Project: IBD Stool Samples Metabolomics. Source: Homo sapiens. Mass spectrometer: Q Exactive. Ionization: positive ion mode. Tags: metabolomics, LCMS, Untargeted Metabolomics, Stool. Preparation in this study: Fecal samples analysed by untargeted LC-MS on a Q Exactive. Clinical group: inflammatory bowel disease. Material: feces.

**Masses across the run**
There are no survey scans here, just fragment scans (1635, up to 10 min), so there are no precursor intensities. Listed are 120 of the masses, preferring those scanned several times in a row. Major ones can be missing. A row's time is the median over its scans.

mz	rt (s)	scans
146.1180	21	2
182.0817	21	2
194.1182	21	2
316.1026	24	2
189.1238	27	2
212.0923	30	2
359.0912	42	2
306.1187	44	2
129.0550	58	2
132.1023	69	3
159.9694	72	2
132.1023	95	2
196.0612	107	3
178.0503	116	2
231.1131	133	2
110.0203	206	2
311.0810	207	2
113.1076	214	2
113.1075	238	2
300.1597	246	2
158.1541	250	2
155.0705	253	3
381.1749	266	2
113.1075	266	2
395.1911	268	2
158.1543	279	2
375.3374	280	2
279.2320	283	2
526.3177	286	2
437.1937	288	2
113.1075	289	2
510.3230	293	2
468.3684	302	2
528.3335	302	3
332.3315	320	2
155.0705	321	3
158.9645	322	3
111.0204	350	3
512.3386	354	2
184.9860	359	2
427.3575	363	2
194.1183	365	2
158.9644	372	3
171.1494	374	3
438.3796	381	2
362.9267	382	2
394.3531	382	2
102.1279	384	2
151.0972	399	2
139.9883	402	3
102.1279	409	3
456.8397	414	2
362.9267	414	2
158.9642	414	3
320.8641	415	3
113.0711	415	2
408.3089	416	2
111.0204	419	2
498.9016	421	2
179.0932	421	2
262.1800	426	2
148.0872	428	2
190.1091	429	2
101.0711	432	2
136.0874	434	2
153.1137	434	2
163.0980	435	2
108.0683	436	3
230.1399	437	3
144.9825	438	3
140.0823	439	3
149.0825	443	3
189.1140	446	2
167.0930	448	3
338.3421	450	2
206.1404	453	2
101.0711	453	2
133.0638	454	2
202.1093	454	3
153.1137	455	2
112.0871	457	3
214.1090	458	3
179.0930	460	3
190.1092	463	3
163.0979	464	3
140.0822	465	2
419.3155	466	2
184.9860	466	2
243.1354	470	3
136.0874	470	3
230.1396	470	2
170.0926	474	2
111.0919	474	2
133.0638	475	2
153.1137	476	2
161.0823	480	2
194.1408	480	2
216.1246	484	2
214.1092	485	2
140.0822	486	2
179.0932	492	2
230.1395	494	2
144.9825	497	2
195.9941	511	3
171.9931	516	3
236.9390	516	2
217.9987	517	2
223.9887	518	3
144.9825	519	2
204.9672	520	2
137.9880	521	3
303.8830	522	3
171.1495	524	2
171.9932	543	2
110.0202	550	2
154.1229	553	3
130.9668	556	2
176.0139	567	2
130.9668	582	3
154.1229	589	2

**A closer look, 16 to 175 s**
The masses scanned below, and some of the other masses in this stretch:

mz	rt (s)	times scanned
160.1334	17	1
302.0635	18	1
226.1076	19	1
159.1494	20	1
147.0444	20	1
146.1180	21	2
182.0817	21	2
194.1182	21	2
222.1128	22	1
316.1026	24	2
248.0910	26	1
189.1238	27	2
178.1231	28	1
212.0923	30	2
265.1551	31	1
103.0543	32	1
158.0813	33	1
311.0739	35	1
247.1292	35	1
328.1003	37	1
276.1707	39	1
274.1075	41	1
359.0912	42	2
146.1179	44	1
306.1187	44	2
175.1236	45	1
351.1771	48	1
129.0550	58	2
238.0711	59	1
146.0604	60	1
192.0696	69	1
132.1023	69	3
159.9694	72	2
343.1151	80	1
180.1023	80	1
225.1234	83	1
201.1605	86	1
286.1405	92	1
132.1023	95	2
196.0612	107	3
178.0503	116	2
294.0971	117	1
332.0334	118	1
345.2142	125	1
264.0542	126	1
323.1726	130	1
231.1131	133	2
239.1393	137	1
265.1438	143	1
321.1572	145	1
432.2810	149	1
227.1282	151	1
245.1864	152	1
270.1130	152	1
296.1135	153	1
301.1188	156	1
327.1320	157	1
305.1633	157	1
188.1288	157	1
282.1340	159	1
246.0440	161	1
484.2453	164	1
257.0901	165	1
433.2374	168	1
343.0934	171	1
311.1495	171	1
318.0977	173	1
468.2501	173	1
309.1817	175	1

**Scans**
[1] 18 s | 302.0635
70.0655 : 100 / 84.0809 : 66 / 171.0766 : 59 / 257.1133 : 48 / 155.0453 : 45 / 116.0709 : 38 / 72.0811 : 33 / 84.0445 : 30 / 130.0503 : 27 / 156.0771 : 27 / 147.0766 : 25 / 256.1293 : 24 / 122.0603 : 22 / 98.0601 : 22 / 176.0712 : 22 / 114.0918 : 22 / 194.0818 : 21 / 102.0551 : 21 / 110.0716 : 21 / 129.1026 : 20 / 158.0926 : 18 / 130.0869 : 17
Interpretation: Low-mass fragments fit 171.0766 C7H11N2O3+, 158.0926 C6H12N3O2+, 156.0771 C6H10N3O2+, 155.0453 C6H7N2O3+, 147.0766 C5H11N2O3+, 130.0869 C6H12NO2+, 130.0503 C5H8NO3+, 122.0603 C7H8NO+, 116.0709 C5H10NO2+, 114.0918 C6H12NO+, 110.0716 C5H8N3+, 102.0551 C4H8NO2+, 98.0601 C5H8NO+, 84.0809 C5H10N+, 84.0445 C4H6NO+, 72.0811 C4H10N+, 70.0655 C4H8N+. Commonly read as 110.0716 (histidine immonium), 84.0809 (lysine or pipecolate immonium), 84.0445 (glutamate or glutamine fragment), though other structures fit. Formula candidates: C11H16N3O3S2+, score 0.33.

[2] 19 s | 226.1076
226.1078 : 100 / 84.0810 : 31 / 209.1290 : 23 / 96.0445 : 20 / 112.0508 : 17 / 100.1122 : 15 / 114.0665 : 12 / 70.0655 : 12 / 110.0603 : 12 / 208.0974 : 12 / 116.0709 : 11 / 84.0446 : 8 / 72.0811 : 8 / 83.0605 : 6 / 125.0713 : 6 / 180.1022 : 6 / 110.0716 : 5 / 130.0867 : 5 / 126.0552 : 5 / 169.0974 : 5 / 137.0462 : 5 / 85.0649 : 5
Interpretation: Likely formula C11H15NO4 ([M+H]+, ion C11H16NO4+).
Fragment ions:
  70.0655 C4H8N+ loss of C7H8O4
  72.0811 C4H10N+ loss of C7H6O4
  84.0446 C4H6NO+ loss of C7H10O3
  84.0810 C5H10N+ loss of C6H6O4
  85.0649 C5H9O+ loss of C6H7NO3
  96.0445 C5H6NO+ loss of C6H10O3
  110.0603 C6H8NO+ loss of C5H8O3
  116.0709 C5H10NO2+ loss of C6H6O2
  126.0552 C6H8NO2+ loss of C5H8O2
  130.0867 C6H12NO2+ loss of C5H4O2
  180.1022 C10H14NO2+ loss of CH2O2
  208.0974 C11H14NO3+ loss of H2O
  226.1078 C11H16NO4+ precursor

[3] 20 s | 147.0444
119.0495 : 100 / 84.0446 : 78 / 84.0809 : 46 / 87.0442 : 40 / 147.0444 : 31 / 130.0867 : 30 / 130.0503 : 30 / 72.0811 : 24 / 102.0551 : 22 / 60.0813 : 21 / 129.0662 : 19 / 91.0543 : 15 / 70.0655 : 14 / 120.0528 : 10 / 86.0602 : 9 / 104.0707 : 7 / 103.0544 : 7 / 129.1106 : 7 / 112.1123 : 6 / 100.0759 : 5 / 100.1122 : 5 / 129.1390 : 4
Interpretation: Neutral losses: CO to 119.0495. Low-mass fragments fit 103.0544 C8H7+, 91.0543 C7H7+, 86.0602 C4H8NO+, 84.0809 C5H10N+, 84.0446 C4H6NO+, 72.0811 C4H10N+, 70.0655 C4H8N+. Commonly read as 91.0543 (benzyl or tropylium), 84.0809 (lysine or pipecolate immonium), 84.0446 (glutamate or glutamine fragment), though other structures fit.

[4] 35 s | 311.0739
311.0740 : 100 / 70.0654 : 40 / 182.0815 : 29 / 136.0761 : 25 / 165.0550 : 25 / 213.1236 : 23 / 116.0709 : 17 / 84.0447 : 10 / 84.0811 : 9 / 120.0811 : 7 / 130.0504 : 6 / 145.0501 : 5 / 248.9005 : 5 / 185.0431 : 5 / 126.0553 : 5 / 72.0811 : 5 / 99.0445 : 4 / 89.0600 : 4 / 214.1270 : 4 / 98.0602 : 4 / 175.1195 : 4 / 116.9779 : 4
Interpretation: Low-mass fragments fit 145.0501 C6H9O4+, 136.0761 C8H10NO+, 130.0504 C5H8NO3+, 126.0553 C6H8NO2+, 120.0811 C8H10N+, 116.0709 C5H10NO2+, 99.0445 C5H7O2+, 98.0602 C5H8NO+, 89.0600 C4H9O2+, 84.0811 C5H10N+, 84.0447 C4H6NO+, 72.0811 C4H10N+, 70.0654 C4H8N+. Commonly read as 136.0761 (tyrosine immonium), 120.0811 (phenylalanine immonium), 84.0811 (lysine or pipecolate immonium), though other structures fit. Formula candidates: C10H19N2O5S2+, score 0.16.

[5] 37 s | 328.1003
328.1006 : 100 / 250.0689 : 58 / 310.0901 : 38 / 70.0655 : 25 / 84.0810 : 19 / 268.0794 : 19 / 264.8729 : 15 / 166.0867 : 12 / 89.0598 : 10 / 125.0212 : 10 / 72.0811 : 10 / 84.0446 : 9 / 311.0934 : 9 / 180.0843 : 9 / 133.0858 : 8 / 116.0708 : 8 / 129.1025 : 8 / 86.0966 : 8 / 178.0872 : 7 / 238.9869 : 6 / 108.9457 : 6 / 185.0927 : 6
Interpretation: Tentative composition C12H19NNaO8+. Another ion of the same compound would help confirm this.
Fragment ions:
  70.0655 C4H8N+
  72.0811 C4H10N+
  84.0446 C4H6NO+
  84.0810 C5H10N+
  86.0966 C5H12N+
  89.0598 C4H9O2+
  116.0708 C5H10NO2+
  125.0212 C4H6NaO3+
  133.0858 C6H13O3+ loss of C6H6NNaO5
  166.0867 C9H12NO2+ loss of C3H7NaO6
  178.0872 C10H12NO2+
  250.0689 C10H13NNaO5+ loss of C2H6O3
  268.0794 C10H15NNaO6+ loss of C2H4O2
  310.0901 C12H17NNaO7+ loss of H2O
  328.1006 C12H19NNaO8+ precursor

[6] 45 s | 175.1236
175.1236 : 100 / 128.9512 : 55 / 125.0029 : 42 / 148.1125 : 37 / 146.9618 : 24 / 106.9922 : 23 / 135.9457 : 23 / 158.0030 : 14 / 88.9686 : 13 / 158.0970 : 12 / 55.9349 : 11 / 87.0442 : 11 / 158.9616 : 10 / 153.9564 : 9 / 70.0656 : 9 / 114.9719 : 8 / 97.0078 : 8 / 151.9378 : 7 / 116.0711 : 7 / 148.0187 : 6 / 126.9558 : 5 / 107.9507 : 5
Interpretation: Ion formula C11H15N2+; adduct and structure open. May be an in-source fragment. Much of the strong signal is not assigned to this ion.

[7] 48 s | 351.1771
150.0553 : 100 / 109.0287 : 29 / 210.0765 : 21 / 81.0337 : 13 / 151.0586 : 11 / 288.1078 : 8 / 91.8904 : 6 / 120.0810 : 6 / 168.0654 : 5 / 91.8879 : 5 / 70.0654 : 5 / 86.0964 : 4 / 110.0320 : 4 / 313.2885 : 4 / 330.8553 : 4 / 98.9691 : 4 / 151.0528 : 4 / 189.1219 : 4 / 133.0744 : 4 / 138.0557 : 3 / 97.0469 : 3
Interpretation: Likely formula C14H26N2O8 ([M+H]+, ion C14H27N2O8+). Class: Carboxylic acids and derivatives. This scan alone may not settle the call.
Fragment ions:
  70.0654 C4H8N+
  81.0337 C5H5O+
  86.0964 C5H12N+
  109.0287 C6H5O2+
  120.0810 C8H10N+
  150.0553 C8H8NO2+
  168.0654 C8H10NO3+
  288.1078 C12H18NO7+

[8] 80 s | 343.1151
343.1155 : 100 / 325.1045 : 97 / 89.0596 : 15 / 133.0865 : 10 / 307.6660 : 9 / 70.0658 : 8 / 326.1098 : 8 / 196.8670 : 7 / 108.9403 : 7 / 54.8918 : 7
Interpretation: Tentative composition C17H20NaO6+.
Fragment ions:
  89.0596 C4H9O2+
  133.0865 C6H13O3+
  325.1045 C17H18NaO5+ loss of H2O
  343.1155 C17H20NaO6+ precursor

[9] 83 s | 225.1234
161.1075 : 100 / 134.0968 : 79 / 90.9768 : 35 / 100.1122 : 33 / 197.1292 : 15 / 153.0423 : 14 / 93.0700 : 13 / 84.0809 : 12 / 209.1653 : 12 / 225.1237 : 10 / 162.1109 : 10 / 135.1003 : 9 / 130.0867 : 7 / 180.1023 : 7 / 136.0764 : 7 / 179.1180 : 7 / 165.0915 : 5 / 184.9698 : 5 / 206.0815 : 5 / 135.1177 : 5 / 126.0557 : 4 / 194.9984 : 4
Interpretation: Likely formula C11H16N2O3 ([M+H]+, ion C11H17N2O3+). Class: Carboxylic acids and derivatives.
Fragment ions:
  84.0809 C5H10N+ loss of C6H7NO3
  93.0700 C7H9+ loss of C4H8N2O3
  100.1122 C6H14N+ loss of C5H3NO3
  126.0557 C6H8NO2+ loss of C5H9NO
  130.0867 C6H12NO2+ loss of C5H5NO
  134.0968 C9H12N+ loss of C2H5NO3
  135.1177 C10H15+ loss of CH2N2O3
  136.0764 C8H10NO+ loss of C3H7NO2
  153.0423 C7H7NO3+•
  161.1075 C10H13N2+ loss of CH2O2 + H2O
  165.0915 C10H13O2+ loss of CH4N2O
  179.1180 C10H15N2O+ loss of CH2O2
  180.1023 C10H14NO2+ loss of CH3NO
  197.1292 C10H17N2O2+ loss of CO
  225.1237 C11H17N2O3+ precursor

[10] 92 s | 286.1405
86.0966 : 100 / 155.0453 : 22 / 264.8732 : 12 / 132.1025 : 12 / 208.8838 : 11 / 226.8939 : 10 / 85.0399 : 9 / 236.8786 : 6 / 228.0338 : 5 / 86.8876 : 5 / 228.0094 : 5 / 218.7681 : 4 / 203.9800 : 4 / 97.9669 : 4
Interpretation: Tentative composition C12H20N3O5+. This scan alone may not settle the call.
Fragment ions:
  85.0399 C3H5N2O+
  86.0966 C5H12N+
  132.1025 C6H14NO2+ loss of C6H6N2O3
  155.0453 C6H7N2O3+ loss of C6H13NO2

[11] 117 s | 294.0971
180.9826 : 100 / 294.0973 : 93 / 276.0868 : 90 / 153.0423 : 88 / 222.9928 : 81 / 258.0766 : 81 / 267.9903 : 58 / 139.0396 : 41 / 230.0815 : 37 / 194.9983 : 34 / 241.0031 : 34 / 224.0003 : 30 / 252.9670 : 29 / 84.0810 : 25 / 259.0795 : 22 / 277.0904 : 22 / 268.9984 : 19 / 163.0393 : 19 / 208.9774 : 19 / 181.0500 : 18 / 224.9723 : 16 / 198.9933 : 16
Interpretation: Tentative composition C14H16NO6+. This scan alone may not settle the call. Much of the strong signal is not assigned to this ion.

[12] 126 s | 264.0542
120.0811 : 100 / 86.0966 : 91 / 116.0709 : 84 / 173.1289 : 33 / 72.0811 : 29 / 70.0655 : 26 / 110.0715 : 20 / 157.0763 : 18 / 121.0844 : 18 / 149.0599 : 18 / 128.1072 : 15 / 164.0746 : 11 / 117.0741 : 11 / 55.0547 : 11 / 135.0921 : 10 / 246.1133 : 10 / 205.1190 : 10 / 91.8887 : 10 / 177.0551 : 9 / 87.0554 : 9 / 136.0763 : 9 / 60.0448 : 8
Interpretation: Low-mass fragments fit 157.0763 C10H9N2+, 136.0763 C8H10NO+, 128.1072 C7H14NO+, 120.0811 C8H10N+, 116.0709 C5H10NO2+, 110.0715 C5H8N3+, 86.0966 C5H12N+, 72.0811 C4H10N+, 70.0655 C4H8N+, 60.0448 C2H6NO+, 55.0547 C4H7+. Commonly read as 120.0811 (phenylalanine immonium), 110.0715 (histidine immonium), 86.0966 (leucine or isoleucine immonium), though other structures fit. Formula candidates: C9H14NO6S+, score 0.43.

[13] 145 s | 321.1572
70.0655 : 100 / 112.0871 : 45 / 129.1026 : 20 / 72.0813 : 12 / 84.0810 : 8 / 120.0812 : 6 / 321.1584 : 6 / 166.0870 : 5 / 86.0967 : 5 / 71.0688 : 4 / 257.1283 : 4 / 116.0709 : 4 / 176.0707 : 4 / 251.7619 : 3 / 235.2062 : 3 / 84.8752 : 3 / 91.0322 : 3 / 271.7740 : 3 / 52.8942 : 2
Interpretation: Low-mass fragments fit 129.1026 C6H13N2O+, 120.0812 C8H10N+, 112.0871 C5H10N3+, 84.0810 C5H10N+, 72.0813 C4H10N+, 70.0655 C4H8N+. Commonly read as 70.0655 (proline immonium), though other structures fit. Formula candidates: C15H21N4O4+, score 0.09.

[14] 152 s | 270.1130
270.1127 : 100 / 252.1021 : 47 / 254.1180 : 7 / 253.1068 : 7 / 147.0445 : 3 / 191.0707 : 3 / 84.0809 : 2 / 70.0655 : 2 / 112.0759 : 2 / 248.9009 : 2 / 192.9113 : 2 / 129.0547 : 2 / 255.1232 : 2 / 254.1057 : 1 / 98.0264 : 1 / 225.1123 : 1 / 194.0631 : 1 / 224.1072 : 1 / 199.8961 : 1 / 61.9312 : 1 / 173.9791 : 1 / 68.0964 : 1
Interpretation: Ion formula C16H16NO3+; adduct and structure open.
Fragment ions:
  70.0655 C4H8N+
  84.0809 C5H10N+ loss of C11H6O3
  112.0759 C6H10NO+ loss of C10H6O2
  147.0445 C9H7O2+ loss of C7H9NO
  191.0707 C11H11O3+ loss of C5H5N
  252.1021 C16H14NO2+ loss of H2O
  270.1127 C16H16NO3+ precursor

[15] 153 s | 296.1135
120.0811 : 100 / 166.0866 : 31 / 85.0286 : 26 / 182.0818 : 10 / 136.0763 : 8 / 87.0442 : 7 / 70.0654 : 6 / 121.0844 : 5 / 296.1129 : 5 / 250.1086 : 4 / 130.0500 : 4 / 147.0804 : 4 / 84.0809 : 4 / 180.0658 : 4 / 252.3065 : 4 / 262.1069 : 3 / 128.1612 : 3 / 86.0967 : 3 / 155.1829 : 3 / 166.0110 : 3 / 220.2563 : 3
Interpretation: Likely formula C14H17NO6 ([M+H]+, ion C14H18NO6+). Class: Carboxylic acids and derivatives.
Fragment ions:
  70.0654 C4H8N+
  85.0286 C4H5O2+
  87.0442 C4H7O2+
  120.0811 C8H10N+ loss of C6H8O6
  136.0763 C8H10NO+ loss of C6H8O5
  166.0866 C9H12NO2+ loss of C5H6O4
  182.0818 C9H12NO3+ loss of C5H6O3
  250.1086 C13H16NO4+ loss of CH2O2
  296.1129 C14H18NO6+ precursor
Possible structures for C14H17NO6 [M+H]+ (probability):
  O=C(CCC(O)C(=O)O)NC(Cc1ccccc1)C(=O)O (in silico) 0.20
  2-[[(1R)-1-carboxy-2-phenylethyl]amino]pentanedioic acid, O=C(O)CCC(NC(Cc1ccccc1)C(=O)O)C(=O)O 0.03
  none of these 0.77

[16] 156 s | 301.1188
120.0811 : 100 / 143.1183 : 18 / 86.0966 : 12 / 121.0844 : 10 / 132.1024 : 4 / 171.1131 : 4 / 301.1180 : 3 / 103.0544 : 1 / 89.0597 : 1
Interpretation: Tentative composition C16H17N2O4+.
Fragment ions:
  120.0811 C8H10N+ loss of C8H7NO4
  301.1180 C16H17N2O4+ precursor
Possible structures for C16H16N2O4 [M+H]+ (probability):
  NC(Cc1ccccc1)C(=O)Nc1ccc(O)c(C(=O)O)c1 (in silico) 0.14
  none of these 0.86

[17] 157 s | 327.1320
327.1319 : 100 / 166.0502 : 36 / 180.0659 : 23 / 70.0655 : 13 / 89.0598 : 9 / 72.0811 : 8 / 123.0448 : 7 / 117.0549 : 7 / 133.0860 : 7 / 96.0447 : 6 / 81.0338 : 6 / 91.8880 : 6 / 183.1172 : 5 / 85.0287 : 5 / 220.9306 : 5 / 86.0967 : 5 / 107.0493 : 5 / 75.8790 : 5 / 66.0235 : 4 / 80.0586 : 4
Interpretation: Tentative composition C16H20N2NaO4+.
Fragment ions:
  70.0655 C4H8N+
  72.0811 C4H10N+
  81.0338 C5H5O+
  85.0287 C4H5O2+
  86.0967 C5H12N+
  96.0447 C5H6NO+
  107.0493 C7H7O+
  117.0549 C5H9O3+
  123.0448 C7H7O2+
  166.0502 C8H8NO3+ loss of C8H12NNaO
  180.0659 C9H10NO3+ loss of C7H10NNaO
  183.1172 C14H15+ loss of C2H5N2NaO4
  327.1319 C16H20N2NaO4+ precursor

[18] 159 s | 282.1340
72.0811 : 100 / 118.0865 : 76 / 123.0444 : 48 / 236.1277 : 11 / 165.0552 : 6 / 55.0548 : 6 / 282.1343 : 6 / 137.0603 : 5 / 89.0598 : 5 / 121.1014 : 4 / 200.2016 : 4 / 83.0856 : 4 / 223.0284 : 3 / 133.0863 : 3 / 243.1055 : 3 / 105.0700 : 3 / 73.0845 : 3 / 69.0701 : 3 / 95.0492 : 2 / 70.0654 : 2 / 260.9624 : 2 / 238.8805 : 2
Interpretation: Likely formula C14H19NO5 ([M+H]+, ion C14H20NO5+). Class: Carboxylic acids and derivatives.
Fragment ions:
  55.0548 C4H7+
  72.0811 C4H10N+
  89.0598 C4H9O2+ loss of C10H11NO3
  118.0865 C5H12NO2+ loss of C9H8O3
  121.1014 C9H13+ loss of C5H7NO5
  123.0444 C7H7O2+ loss of C7H13NO3
  137.0603 C8H9O2+ loss of C6H11NO3
  165.0552 C9H9O3+ loss of C5H11NO2
  236.1277 C13H18NO3+ loss of CH2O2
  282.1343 C14H20NO5+ precursor
Possible structures for C14H19NO5 [M+H]+ (probability):
  CC(C)C(NC(=O)CCc1ccc(O)c(O)c1)C(=O)O (in silico) 0.21
  none of these 0.79

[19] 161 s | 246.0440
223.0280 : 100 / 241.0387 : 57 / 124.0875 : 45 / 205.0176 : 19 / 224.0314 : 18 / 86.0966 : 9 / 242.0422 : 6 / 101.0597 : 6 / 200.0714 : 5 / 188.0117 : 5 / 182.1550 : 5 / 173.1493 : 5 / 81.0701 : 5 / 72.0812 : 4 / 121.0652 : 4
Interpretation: Low-mass fragments fit 101.0597 C5H9O2+.

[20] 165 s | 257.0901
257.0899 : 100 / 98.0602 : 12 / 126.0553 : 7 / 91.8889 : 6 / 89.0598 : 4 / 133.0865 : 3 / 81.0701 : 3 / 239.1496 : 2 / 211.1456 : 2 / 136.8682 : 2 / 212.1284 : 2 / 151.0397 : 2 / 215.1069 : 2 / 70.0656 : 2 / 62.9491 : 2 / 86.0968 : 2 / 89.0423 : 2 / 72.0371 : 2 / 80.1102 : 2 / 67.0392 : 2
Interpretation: Ion formula C12H14N2NaO3+; adduct and structure open. Another ion of the same compound would help confirm this.
Fragment ions:
  70.0656 C4H8N+ loss of C8H6NNaO3
  81.0701 C6H9+ loss of C6H5N2NaO3
  98.0602 C5H8NO+ loss of C7H6NNaO2
  126.0553 C6H8NO2+ loss of C6H6NNaO
  151.0397 C8H7O3+ loss of C4H7N2Na
  257.0899 C12H14N2NaO3+ precursor

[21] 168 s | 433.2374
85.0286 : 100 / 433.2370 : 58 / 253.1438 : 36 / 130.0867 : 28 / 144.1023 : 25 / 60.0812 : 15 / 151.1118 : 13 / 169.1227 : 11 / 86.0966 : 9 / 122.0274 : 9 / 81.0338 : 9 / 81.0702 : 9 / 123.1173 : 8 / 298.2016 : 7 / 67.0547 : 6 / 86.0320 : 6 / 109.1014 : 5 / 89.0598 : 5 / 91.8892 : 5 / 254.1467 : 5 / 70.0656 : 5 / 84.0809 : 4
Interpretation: Likely formula C20H36N2O6S ([M+H]+, ion C20H37N2O6S+).
Fragment ions:
  60.0812 C3H10N+
  67.0547 C5H7+
  70.0656 C4H8N+
  81.0338 C5H5O+
  81.0702 C6H9+
  84.0809 C5H10N+
  85.0286 C4H5O2+
  86.0966 C5H12N+
  89.0598 C4H9O2+
  109.1014 C8H13+
  122.0274 C3H8NO2S+
  123.1173 C9H15+
  130.0867 C6H12NO2+
  144.1023 C7H14NO2+
  151.1118 C10H15O+
  169.1227 C10H17O2+
  253.1438 C14H21O4+ loss of C6H16N2O2S
  298.2016 C16H28NO4+ loss of C4H9NO2S
  433.2370 C20H37N2O6S+ precursor
Possible structures for C20H36N2O6S [M+H]+ (probability):
  CCCCCC=CC(CC(=O)OC(CC(=O)[O-])C[N+](C)(C)C)SCC(N)C(=O)O (in silico) 0.14
  CCCCCC=CC(CC(=O)OC(CCC(=O)[O-])[N+](C)(C)C)SCC(N)C(=O)O (in silico) 0.03
  none of these 0.83

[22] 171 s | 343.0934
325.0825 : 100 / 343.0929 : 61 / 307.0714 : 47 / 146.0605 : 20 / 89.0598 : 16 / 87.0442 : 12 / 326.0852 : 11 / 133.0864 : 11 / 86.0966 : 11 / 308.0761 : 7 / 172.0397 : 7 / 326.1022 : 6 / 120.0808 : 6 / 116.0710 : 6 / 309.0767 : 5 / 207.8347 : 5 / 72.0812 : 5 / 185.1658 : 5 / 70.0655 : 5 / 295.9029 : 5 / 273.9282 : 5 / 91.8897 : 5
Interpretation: Ion formula C17H15N2O6+; adduct and structure open.
Fragment ions:
  70.0655 C4H8N+
  87.0442 C4H7O2+
  120.0808 C8H10N+
  146.0605 C9H8NO+ loss of C8H7NO5
  172.0397 C10H6NO2+ loss of C7H9NO4
  307.0714 C17H11N2O4+ loss of 2 H2O
  325.0825 C17H13N2O5+ loss of H2O
  343.0929 C17H15N2O6+ precursor

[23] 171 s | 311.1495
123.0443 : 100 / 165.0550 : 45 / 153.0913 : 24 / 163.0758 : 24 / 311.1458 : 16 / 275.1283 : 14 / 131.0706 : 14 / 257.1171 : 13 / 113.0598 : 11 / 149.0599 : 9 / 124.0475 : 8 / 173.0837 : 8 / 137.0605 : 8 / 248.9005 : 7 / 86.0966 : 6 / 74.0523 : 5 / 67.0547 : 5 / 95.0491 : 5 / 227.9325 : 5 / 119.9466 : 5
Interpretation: Likely formula C16H22O6 ([M+H]+, ion C16H23O6+).
Fragment ions:
  67.0547 C5H7+
  95.0491 C6H7O+
  113.0598 C6H9O2+ loss of C10H14O4
  123.0443 C7H7O2+ loss of C9H16O4
  131.0706 C6H11O3+ loss of C10H12O3
  137.0605 C8H9O2+ loss of C8H14O4
  149.0599 C9H9O2+ loss of C7H14O4
  153.0913 C9H13O2+ loss of C7H10O4
  163.0758 C10H11O2+ loss of C6H12O4
  165.0550 C9H9O3+ loss of C7H14O3
  257.1171 C16H17O3+ loss of 3 H2O
  275.1283 C16H19O4+ loss of 2 H2O
Possible structures for C16H22O6 [M+H]+ (probability):
  O=C(O)CCCCC(O)CC(=O)CCc1ccc(O)c(O)c1 (in silico) 0.15
  none of these 0.85

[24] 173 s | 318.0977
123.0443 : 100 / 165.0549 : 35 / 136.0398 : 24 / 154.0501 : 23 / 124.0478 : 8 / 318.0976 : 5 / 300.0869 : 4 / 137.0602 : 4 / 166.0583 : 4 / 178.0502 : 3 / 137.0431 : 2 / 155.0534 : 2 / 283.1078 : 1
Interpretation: Likely formula C16H15NO6 ([M+H]+, ion C16H16NO6+). Class: Benzene and substituted derivatives.
Fragment ions:
  123.0443 C7H7O2+ loss of C9H9NO4
  136.0398 C7H6NO2+ loss of C9H10O4
  137.0602 C8H9O2+ loss of C8H7NO4
  154.0501 C7H8NO3+ loss of C9H8O3
  165.0549 C9H9O3+ loss of C7H7NO3
  300.0869 C16H14NO5+ loss of H2O
  318.0976 C16H16NO6+ precursor
Possible structures for C16H15NO6 [M+H]+ (probability):
  O=C(CCc1ccc(O)c(O)c1)Nc1ccc(O)cc1C(=O)O 0.29
  none of these 0.71

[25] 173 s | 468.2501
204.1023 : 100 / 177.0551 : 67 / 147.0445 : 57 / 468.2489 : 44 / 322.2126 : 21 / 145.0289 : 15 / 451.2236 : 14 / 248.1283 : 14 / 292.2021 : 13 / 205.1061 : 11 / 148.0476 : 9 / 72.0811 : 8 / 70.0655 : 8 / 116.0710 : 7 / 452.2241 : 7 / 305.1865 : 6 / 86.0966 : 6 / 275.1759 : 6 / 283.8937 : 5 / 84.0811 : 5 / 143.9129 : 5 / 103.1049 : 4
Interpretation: Ion formula C26H34N3O5+; adduct and structure open.
Fragment ions:
  70.0655 C4H8N+
  72.0811 C4H10N+
  84.0811 C5H10N+
  86.0966 C5H12N+
  116.0710 C5H10NO2+
  145.0289 C9H5O2+
  147.0445 C9H7O2+
  177.0551 C10H9O3+
  204.1023 C12H14NO2+
  248.1283 C14H18NO3+
  275.1759 C16H23N2O2+ loss of C10H11NO3
  292.2021 C16H26N3O2+ loss of C10H8O3
  305.1865 C17H25N2O3+ loss of C9H9NO2
  322.2126 C17H28N3O3+ loss of C9H6O2
  451.2236 C26H31N2O5+ loss of NH3
  468.2489 C26H34N3O5+ precursor

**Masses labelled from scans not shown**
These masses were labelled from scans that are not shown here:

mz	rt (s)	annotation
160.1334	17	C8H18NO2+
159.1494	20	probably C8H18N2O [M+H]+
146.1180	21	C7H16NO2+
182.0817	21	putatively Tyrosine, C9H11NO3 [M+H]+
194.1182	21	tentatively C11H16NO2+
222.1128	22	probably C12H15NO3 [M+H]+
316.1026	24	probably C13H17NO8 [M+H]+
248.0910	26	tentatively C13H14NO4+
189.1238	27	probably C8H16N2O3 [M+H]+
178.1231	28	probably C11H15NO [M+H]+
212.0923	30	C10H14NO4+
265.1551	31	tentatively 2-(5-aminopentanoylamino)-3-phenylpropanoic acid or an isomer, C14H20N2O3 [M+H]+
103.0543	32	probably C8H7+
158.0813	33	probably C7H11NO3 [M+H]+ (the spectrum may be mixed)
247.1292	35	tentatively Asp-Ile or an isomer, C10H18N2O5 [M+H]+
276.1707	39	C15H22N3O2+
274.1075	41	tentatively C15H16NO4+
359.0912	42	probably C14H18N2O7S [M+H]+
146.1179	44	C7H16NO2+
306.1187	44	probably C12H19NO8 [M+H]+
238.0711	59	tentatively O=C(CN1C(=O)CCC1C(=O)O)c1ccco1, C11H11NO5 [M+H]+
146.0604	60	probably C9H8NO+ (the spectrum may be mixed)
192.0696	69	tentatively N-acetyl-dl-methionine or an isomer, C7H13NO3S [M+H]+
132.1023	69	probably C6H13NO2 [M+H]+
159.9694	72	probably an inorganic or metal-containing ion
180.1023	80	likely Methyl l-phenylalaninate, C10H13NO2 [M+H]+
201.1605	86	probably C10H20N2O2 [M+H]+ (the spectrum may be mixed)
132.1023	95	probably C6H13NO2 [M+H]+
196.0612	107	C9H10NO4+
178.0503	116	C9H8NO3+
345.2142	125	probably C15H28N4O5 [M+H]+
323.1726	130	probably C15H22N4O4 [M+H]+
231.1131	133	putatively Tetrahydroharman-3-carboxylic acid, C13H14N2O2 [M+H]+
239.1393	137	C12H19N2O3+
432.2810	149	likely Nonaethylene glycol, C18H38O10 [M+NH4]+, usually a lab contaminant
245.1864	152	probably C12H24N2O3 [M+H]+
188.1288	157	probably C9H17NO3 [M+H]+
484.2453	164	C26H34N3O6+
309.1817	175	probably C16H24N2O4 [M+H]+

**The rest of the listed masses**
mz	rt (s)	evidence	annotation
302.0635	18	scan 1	unassigned
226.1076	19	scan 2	probably C11H15NO4 [M+H]+
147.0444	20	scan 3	unassigned
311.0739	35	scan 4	unassigned
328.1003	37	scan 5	tentatively C12H19NNaO8+
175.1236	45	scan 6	probably C11H15N2+ (the spectrum may be mixed)
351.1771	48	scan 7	probably C14H26N2O8 [M+H]+
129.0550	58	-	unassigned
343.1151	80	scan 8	tentatively C17H20NaO6+
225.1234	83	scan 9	probably C11H16N2O3 [M+H]+
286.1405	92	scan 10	tentatively C12H20N3O5+
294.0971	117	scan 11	tentatively C14H16NO6+ (the spectrum may be mixed)
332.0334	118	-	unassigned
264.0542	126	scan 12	unassigned
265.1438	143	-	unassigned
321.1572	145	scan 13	unassigned
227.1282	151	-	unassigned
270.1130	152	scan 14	C16H16NO3+
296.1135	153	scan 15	probably C14H17NO6 [M+H]+
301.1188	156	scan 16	tentatively C16H17N2O4+
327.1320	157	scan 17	tentatively C16H20N2NaO4+
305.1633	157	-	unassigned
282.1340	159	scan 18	probably C14H19NO5 [M+H]+
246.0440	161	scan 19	unassigned
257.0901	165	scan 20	probably C12H14N2NaO3+
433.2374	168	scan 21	probably C20H36N2O6S [M+H]+
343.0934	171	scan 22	C17H15N2O6+
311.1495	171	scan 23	probably C16H22O6 [M+H]+
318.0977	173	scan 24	probably C16H15NO6 [M+H]+
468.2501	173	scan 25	C26H34N3O5+